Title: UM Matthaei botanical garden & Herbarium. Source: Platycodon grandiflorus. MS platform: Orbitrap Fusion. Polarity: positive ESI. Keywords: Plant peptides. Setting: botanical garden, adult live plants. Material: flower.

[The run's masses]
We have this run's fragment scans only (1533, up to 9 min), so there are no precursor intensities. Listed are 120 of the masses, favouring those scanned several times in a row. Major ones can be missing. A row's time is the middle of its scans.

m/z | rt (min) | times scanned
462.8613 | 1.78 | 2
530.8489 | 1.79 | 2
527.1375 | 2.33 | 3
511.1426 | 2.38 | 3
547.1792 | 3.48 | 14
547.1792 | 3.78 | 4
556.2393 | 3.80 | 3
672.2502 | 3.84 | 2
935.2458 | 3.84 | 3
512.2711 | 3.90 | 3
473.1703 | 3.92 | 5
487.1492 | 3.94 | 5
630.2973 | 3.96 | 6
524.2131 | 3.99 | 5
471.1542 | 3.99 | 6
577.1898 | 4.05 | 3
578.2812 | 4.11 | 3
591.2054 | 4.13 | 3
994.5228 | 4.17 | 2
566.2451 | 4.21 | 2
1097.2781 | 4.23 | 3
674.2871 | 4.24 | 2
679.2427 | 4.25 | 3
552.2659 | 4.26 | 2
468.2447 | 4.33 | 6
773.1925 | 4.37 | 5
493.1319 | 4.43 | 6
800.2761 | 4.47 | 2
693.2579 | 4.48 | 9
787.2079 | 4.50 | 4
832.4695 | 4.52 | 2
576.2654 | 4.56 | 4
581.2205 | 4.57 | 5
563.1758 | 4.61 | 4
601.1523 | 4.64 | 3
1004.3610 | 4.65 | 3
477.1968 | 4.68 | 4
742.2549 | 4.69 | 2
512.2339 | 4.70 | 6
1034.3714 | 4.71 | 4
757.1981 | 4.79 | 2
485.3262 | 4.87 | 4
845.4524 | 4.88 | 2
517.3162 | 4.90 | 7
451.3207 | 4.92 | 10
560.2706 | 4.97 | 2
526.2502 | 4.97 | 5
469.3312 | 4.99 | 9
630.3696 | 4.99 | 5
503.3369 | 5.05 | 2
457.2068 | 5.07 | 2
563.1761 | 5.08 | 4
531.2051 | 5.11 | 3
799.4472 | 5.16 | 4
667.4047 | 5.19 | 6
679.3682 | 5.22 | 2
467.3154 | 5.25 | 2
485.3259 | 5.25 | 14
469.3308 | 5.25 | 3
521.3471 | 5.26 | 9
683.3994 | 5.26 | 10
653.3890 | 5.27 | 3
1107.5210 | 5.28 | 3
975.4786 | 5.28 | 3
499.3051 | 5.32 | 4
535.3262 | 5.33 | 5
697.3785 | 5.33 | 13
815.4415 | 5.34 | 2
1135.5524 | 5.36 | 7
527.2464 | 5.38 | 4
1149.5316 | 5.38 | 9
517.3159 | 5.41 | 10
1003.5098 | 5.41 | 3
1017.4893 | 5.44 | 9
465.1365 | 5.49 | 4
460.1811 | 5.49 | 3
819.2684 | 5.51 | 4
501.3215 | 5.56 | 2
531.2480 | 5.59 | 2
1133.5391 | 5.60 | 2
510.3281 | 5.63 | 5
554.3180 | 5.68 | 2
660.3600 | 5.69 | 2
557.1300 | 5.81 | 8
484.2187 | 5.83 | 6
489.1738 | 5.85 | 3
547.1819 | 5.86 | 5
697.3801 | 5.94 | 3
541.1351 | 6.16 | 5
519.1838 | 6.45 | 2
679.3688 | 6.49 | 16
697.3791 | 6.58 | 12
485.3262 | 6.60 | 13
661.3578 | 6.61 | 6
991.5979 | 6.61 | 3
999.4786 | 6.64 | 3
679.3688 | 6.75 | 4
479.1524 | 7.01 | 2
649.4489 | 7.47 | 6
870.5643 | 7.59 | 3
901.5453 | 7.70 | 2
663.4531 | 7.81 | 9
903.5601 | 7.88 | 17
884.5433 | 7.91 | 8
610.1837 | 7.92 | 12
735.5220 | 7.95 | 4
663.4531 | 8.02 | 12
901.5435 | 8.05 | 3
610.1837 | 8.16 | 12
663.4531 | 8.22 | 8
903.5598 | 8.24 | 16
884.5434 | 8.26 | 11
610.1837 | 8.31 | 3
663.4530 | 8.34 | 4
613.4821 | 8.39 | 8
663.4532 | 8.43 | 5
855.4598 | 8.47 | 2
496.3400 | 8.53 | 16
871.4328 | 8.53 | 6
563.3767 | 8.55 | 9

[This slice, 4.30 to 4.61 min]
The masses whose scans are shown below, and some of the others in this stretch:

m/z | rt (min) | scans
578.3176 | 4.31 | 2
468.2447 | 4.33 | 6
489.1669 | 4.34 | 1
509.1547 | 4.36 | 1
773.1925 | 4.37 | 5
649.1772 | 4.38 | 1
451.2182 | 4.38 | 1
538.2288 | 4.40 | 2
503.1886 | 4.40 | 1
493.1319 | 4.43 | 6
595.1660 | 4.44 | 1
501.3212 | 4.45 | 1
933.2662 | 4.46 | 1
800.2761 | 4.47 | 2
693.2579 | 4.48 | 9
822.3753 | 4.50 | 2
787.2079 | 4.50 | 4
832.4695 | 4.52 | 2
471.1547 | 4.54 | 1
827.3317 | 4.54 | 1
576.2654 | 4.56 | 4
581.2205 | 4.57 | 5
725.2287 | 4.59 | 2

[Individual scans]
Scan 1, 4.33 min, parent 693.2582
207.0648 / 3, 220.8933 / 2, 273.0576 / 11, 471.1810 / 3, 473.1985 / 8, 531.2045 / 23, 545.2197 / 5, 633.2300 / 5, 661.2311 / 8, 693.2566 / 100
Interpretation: Tentative composition C32H44NaO15+. What was isolated is the M+2 isotope of that ion. (p = 0.63)

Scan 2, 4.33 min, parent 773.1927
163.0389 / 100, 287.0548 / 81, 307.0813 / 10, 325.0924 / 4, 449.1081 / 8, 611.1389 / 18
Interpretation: Tentatively O=C(C=Cc1ccc(O)c(O)c1)OCC1OC(Oc2c(-c3ccc(O)cc3)oc3cc(OC4OC(CO)C(O)C(O)C4O)cc(O)c3c2=O)C(O)C(O)C1O or a related isomer (C36H36O19, [M+H]+). (p = 0.53). Likely class: Flavonoids.
Annotated peaks: 163.0389 C9H7O3+ | 287.0548 C15H11O6+ | 307.0813 C15H15O7+ | 325.0924 C15H17O8+ | 449.1081 C21H21O11+ | 611.1389 C30H27O14+
Possible structures for C36H36O19 [M+H]+ (probability): O=C(C=Cc1ccc(O)c(O)c1)OCC1OC(Oc2c(-c3ccc(O)cc3)oc3cc(OC4OC(CO)C(O)C(O)C4O)cc(O)c3c2=O)C(O)C(O)C1O, p=9% | O=C(C=Cc1ccc(O)c(O)c1)OCC1OC(Oc2cc(O)c3c(=O)c(OC4OC(CO)C(O)C(O)C4O)c(-c4ccc(O)cc4)oc3c2)C(O)C(O)C1O (in silico), p=3% | something else, p=88%

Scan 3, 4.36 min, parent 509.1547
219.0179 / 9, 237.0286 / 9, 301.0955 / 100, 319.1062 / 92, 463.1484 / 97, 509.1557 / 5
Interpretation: Candidate ion formulas, none certain: C26H25N2O9+, score 0.56. The first would be C26H24N2O9 as [M+H]+. If C26H25N2O9+: assigned ions: 463.1484 C25H23N2O7+, 319.1062 C19H15N2O3+. Losses from the precursor: CH2O2 to 463.1484.

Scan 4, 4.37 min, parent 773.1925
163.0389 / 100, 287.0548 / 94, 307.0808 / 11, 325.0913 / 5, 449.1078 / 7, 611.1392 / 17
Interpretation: Tentatively O=C(C=Cc1ccc(O)c(O)c1)OCC1OC(Oc2c(-c3ccc(O)cc3)oc3cc(OC4OC(CO)C(O)C(O)C4O)cc(O)c3c2=O)C(O)C(O)C1O or a related isomer (C36H36O19, [M+H]+). (p = 0.53). Likely class: Flavonoids.
Annotated peaks: 163.0389 C9H7O3+ | 287.0548 C15H11O6+ | 307.0808 C15H15O7+ | 325.0913 C15H17O8+ | 449.1078 C21H21O11+ | 611.1392 C30H27O14+
Possible structures for C36H36O19 [M+H]+ (probability): O=C(C=Cc1ccc(O)c(O)c1)OCC1OC(Oc2c(-c3ccc(O)cc3)oc3cc(OC4OC(CO)C(O)C(O)C4O)cc(O)c3c2=O)C(O)C(O)C1O, p=9% | O=C(C=Cc1ccc(O)c(O)c1)OCC1OC(Oc2cc(O)c3c(=O)c(OC4OC(CO)C(O)C(O)C4O)c(-c4ccc(O)cc4)oc3c2)C(O)C(O)C1O (in silico), p=3% | something else, p=88%

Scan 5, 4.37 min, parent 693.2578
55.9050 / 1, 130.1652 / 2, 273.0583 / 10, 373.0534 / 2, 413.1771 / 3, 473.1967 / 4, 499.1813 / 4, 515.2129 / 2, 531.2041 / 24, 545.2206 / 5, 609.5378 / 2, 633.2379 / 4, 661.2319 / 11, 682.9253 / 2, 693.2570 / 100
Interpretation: Losses from the precursor: CH4O to 661.2319, C2H4O2 to 633.2379, C6H10O5 to 531.2041.

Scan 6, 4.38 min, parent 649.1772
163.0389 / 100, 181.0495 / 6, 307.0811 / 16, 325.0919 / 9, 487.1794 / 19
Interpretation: The ion is C30H33O16+. (p = 0.90).
Annotated peaks: 163.0389 C9H7O3+ | 181.0495 C9H9O4+ | 307.0811 C15H15O7+ | 325.0919 C15H17O8+

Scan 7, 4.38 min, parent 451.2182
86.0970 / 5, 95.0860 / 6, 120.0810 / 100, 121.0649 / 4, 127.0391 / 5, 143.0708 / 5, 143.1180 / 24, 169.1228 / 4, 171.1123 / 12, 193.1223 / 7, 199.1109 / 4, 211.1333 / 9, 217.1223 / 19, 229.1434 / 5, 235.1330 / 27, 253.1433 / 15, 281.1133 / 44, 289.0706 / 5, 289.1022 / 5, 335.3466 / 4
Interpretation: Candidate ion formulas, none certain: C21H31N4O7+, score 0.15. Small ions: 143.1180 C7H15N2O+, 143.0708 C7H11O3+, 120.0810 C8H10N+, 95.0860 C7H11+. Often a marker: 120.0810 (phenylalanine immonium); isomers are possible.

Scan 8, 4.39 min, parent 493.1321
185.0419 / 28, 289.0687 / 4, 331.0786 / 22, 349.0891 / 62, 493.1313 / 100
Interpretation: C21H26NaO12+; most likely C21H26O12 as [M+Na]+. No structure assigned. (p = 0.99).
Annotated peaks: 185.0419 C6H10NaO5+ | 289.0687 C13H14NaO6+ | 331.0786 C15H16NaO7+ | 349.0891 C15H18NaO8+ | 493.1313 C21H26NaO12+ (precursor)
Possible structures for C21H26O12 [M+Na]+ (probability): CC(CC(=O)O)(CC(=O)O)OC1OC(COC(=O)C=Cc2ccc(O)cc2)C(O)C(O)C1O, p=13% | something else, p=87%

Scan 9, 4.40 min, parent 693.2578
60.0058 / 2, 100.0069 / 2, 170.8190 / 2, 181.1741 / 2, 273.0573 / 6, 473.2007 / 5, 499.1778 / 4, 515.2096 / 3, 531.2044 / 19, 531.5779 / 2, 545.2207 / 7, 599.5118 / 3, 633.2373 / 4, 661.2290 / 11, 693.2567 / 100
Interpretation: Losses from the precursor: C2H4O2 to 633.2373, C6H10O5 to 531.2044.

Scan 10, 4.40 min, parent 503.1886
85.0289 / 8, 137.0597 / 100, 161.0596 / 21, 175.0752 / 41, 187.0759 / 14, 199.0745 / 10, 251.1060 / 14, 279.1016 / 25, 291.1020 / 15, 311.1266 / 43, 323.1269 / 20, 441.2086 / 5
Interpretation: The ion is C26H31O10+. (p = 1.00).
Annotated peaks: 85.0289 C4H5O2+ | 137.0597 C8H9O2+ | 161.0596 C10H9O2+ | 175.0752 C11H11O2+ | 187.0759 C12H11O2+ | 199.0745 C13H11O2+ | 251.1060 C17H15O2+ | 279.1016 C18H15O3+ | 291.1020 C19H15O3+ | 311.1266 C19H19O4+ | 323.1269 C20H19O4+

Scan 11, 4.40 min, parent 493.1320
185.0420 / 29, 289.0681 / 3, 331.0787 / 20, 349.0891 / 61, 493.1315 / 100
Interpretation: C21H26NaO12+; most likely C21H26O12 as [M+Na]+. No structure assigned. (p = 0.99).
Annotated peaks: 185.0420 C6H10NaO5+ | 289.0681 C13H14NaO6+ | 331.0787 C15H16NaO7+ | 349.0891 C15H18NaO8+ | 493.1315 C21H26NaO12+ (precursor)
Possible structures for C21H26O12 [M+Na]+ (probability): CC(CC(=O)O)(CC(=O)O)OC1OC(COC(=O)C=Cc2ccc(O)cc2)C(O)C(O)C1O, p=13% | something else, p=87%

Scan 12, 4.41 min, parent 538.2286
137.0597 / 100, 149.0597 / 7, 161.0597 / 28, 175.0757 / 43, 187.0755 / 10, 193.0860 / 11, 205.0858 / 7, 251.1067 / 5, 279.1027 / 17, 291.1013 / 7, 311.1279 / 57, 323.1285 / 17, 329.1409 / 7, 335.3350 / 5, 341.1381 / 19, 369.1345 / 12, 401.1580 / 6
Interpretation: Tentatively COc1cc(C2Oc3c(OC)cc(C=CCO)cc3C2COC2OC(CO)C(O)C(O)C2O)ccc1O or a related isomer (C26H32O11, [M+NH4]+). (p = 0.51). Likely class: 2-arylbenzofuran flavonoids.
Annotated peaks: 137.0597 C8H9O2+ | 149.0597 C9H9O2+ | 161.0597 C10H9O2+ | 175.0757 C11H11O2+ | 187.0755 C12H11O2+ | 193.0860 C11H13O3+ | 205.0858 C12H13O3+ | 251.1067 C17H15O2+ | 279.1027 C18H15O3+ | 291.1013 C19H15O3+ | 311.1279 C19H19O4+ | 341.1381 C20H21O5+ | 401.1580 C22H25O7+

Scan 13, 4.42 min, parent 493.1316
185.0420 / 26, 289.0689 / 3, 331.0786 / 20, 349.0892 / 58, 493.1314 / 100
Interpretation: C21H26NaO12+; most likely C21H26O12 as [M+Na]+. No structure assigned. (p = 0.99).
Annotated peaks: 185.0420 C6H10NaO5+ | 289.0689 C13H14NaO6+ | 331.0786 C15H16NaO7+ | 349.0892 C15H18NaO8+ | 493.1314 C21H26NaO12+ (precursor)
Possible structures for C21H26O12 [M+Na]+ (probability): CC(CC(=O)O)(CC(=O)O)OC1OC(COC(=O)C=Cc2ccc(O)cc2)C(O)C(O)C1O, p=13% | something else, p=87%

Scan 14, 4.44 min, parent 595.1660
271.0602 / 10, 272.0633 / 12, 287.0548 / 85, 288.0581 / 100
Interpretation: The ion is C27H31O15+. (p = 1.00). Likely class: Flavonoids.
Annotated peaks: 271.0602 C15H11O5+ | 287.0548 C15H11O6+

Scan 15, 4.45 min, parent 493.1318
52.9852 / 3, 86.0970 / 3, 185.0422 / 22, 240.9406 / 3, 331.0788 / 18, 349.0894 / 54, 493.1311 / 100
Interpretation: C21H26NaO12+; most likely C21H26O12 as [M+Na]+. No structure assigned. (p = 0.99).
Annotated peaks: 185.0422 C6H10NaO5+ | 331.0788 C15H16NaO7+ | 349.0894 C15H18NaO8+ | 493.1311 C21H26NaO12+ (precursor)
Possible structures for C21H26O12 [M+Na]+ (probability): CC(CC(=O)O)(CC(=O)O)OC1OC(COC(=O)C=Cc2ccc(O)cc2)C(O)C(O)C1O, p=13% | something else, p=87%

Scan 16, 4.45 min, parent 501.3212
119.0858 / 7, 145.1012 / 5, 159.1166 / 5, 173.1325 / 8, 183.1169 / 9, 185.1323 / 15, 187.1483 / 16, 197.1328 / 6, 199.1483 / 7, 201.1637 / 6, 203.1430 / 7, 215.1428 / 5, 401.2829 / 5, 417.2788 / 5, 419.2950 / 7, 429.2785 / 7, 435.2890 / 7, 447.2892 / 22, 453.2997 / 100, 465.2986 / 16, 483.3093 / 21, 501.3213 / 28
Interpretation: The ion is C30H45O6+. (p = 1.00).
Annotated peaks: 119.0858 C9H11+ | 145.1012 C11H13+ | 159.1166 C12H15+ | 173.1325 C13H17+ | 183.1169 C14H15+ | 185.1323 C14H17+ | 187.1483 C14H19+ | 197.1328 C15H17+ | 199.1483 C15H19+ | 201.1637 C15H21+ | 203.1430 C14H19O+ | 215.1428 C15H19O+ | 401.2829 C29H37O+ | 417.2788 C29H37O2+ | 419.2950 C29H39O2+ | 429.2785 C30H37O2+ | 435.2890 C29H39O3+ | 447.2892 C30H39O3+ | 453.2997 C29H41O4+ | 465.2986 C30H41O4+ | 483.3093 C30H43O5+ | 501.3213 C30H45O6+ (precursor)

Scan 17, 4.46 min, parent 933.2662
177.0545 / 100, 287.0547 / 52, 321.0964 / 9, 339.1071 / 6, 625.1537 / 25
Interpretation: The ion is C43H49O23+. (p = 1.00). Likely class: Flavonoids.
Annotated peaks: 177.0545 C10H9O3+ | 287.0547 C15H11O6+ | 321.0964 C16H17O7+ | 339.1071 C16H19O8+ | 625.1537 C31H29O14+

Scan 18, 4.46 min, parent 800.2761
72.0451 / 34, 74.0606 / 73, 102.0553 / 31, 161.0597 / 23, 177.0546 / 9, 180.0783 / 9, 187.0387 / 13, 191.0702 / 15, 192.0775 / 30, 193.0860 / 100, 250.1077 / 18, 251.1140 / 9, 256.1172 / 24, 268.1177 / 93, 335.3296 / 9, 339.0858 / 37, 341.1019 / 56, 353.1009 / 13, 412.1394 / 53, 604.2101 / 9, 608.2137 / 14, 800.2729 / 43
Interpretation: Small ions: 102.0553 C4H8NO2+, 74.0606 C3H8NO+, 72.0451 C3H6NO+.

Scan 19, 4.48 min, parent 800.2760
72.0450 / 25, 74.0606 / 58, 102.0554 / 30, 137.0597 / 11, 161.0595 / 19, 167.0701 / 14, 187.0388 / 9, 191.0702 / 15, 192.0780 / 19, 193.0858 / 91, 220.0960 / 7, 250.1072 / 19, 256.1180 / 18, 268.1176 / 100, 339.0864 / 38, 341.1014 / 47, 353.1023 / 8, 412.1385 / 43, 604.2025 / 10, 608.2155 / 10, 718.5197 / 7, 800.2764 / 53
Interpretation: Small ions: 102.0554 C4H8NO2+, 74.0606 C3H8NO+, 72.0450 C3H6NO+.

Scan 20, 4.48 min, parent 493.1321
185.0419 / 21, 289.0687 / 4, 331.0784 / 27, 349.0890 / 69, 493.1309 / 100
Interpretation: C21H26NaO12+; most likely C21H26O12 as [M+Na]+. No structure assigned. (p = 0.99).
Annotated peaks: 185.0419 C6H10NaO5+ | 289.0687 C13H14NaO6+ | 331.0784 C15H16NaO7+ | 349.0890 C15H18NaO8+ | 493.1309 C21H26NaO12+ (precursor)
Possible structures for C21H26O12 [M+Na]+ (probability): CC(CC(=O)O)(CC(=O)O)OC1OC(COC(=O)C=Cc2ccc(O)cc2)C(O)C(O)C1O, p=13% | something else, p=87%

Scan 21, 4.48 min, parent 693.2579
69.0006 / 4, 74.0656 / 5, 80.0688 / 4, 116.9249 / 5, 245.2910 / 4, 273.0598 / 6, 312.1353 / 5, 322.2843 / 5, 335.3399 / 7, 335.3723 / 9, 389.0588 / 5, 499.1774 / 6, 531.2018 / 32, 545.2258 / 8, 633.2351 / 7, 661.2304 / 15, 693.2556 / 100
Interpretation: Losses from the precursor: CH4O to 661.2304, C2H4O2 to 633.2351.

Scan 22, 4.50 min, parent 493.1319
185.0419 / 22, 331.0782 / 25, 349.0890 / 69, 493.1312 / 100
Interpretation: C21H26NaO12+; most likely C21H26O12 as [M+Na]+. No structure assigned. (p = 0.99).
Annotated peaks: 185.0419 C6H10NaO5+ | 331.0782 C15H16NaO7+ | 349.0890 C15H18NaO8+ | 493.1312 C21H26NaO12+ (precursor)
Possible structures for C21H26O12 [M+Na]+ (probability): CC(CC(=O)O)(CC(=O)O)OC1OC(COC(=O)C=Cc2ccc(O)cc2)C(O)C(O)C1O, p=13% | something else, p=87%

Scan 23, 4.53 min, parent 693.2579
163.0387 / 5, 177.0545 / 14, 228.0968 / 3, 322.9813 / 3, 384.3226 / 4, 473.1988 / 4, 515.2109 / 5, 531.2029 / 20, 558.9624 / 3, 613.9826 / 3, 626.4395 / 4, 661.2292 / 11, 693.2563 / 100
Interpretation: Candidate ion formulas, none certain: C28H46NaO18+, score 0.21. Losses from the precursor: CH4O to 661.2292, C6H10O5 to 531.2029.

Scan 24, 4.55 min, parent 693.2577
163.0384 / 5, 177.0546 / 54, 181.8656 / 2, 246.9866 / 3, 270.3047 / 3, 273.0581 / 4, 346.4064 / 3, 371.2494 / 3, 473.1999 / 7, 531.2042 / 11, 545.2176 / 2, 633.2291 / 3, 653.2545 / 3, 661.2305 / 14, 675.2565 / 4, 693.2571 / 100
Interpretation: Losses from the precursor: CH4O to 661.2305, C6H10O5 to 531.2042.

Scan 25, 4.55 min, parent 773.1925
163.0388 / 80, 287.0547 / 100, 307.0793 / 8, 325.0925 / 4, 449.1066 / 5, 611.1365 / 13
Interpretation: Tentatively O=C(C=Cc1ccc(O)c(O)c1)OCC1OC(Oc2c(-c3ccc(O)cc3)oc3cc(OC4OC(CO)C(O)C(O)C4O)cc(O)c3c2=O)C(O)C(O)C1O or a related isomer (C36H36O19, [M+H]+). (p = 0.53). Likely class: Flavonoids.
Annotated peaks: 163.0388 C9H7O3+ | 287.0547 C15H11O6+ | 325.0925 C15H17O8+ | 449.1066 C21H21O11+ | 611.1365 C30H27O14+
Possible structures for C36H36O19 [M+H]+ (probability): O=C(C=Cc1ccc(O)c(O)c1)OCC1OC(Oc2c(-c3ccc(O)cc3)oc3cc(OC4OC(CO)C(O)C(O)C4O)cc(O)c3c2=O)C(O)C(O)C1O, p=9% | O=C(C=Cc1ccc(O)c(O)c1)OCC1OC(Oc2cc(O)c3c(=O)c(OC4OC(CO)C(O)C(O)C4O)c(-c4ccc(O)cc4)oc3c2)C(O)C(O)C1O (in silico), p=3% | something else, p=88%

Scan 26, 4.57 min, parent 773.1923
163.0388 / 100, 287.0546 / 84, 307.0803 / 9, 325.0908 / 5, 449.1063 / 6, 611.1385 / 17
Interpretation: Tentatively O=C(C=Cc1ccc(O)c(O)c1)OCC1OC(Oc2c(-c3ccc(O)cc3)oc3cc(OC4OC(CO)C(O)C(O)C4O)cc(O)c3c2=O)C(O)C(O)C1O or a related isomer (C36H36O19, [M+H]+). (p = 0.53). Likely class: Flavonoids.
Annotated peaks: 163.0388 C9H7O3+ | 287.0546 C15H11O6+ | 307.0803 C15H15O7+ | 325.0908 C15H17O8+ | 449.1063 C21H21O11+ | 611.1385 C30H27O14+
Possible structures for C36H36O19 [M+H]+ (probability): O=C(C=Cc1ccc(O)c(O)c1)OCC1OC(Oc2c(-c3ccc(O)cc3)oc3cc(OC4OC(CO)C(O)C(O)C4O)cc(O)c3c2=O)C(O)C(O)C1O, p=9% | O=C(C=Cc1ccc(O)c(O)c1)OCC1OC(Oc2cc(O)c3c(=O)c(OC4OC(CO)C(O)C(O)C4O)c(-c4ccc(O)cc4)oc3c2)C(O)C(O)C1O (in silico), p=3% | something else, p=88%

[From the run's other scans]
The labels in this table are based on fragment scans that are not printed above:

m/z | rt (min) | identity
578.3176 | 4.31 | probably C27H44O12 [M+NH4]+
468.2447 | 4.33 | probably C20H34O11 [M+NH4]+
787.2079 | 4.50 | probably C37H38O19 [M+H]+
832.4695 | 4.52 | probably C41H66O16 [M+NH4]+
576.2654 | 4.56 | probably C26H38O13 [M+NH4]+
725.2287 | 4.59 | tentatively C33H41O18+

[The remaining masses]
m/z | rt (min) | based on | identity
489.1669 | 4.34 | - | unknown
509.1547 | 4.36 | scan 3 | unknown
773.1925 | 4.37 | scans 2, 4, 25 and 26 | tentatively O=C(C=Cc1ccc(O)c(O)c1)OCC1OC(Oc2c(-c3ccc(O)cc3)oc3cc(OC4OC(CO)C(O)C(O)C4O)cc(O)c3c2=O)C(O)C(O)C1O or an isomer, C36H36O19 [M+H]+
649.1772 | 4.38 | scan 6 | C30H33O16+
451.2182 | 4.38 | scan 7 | unknown
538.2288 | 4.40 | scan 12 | tentatively COc1cc(C2Oc3c(OC)cc(C=CCO)cc3C2COC2OC(CO)C(O)C(O)C2O)ccc1O or an isomer, C26H32O11 [M+NH4]+
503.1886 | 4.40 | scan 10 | C26H31O10+
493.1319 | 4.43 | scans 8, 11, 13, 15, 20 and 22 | probably C21H26O12 [M+Na]+
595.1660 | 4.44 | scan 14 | C27H31O15+
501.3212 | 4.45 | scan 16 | C30H45O6+
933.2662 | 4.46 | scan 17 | C43H49O23+
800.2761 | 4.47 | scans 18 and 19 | unknown
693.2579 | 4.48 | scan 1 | perhaps an isotope peak of C32H44NaO15+
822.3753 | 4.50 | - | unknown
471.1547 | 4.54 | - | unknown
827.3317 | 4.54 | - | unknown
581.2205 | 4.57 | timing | probably [M+Na]+ of the molecule that gives 576.2654 (C26H38O13)

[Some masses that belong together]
- At 4.56 min, 2 masses probably come from one molecule, C26H38O13: 576.2654 [M+NH4]+ and 581.2205 [M+Na]+.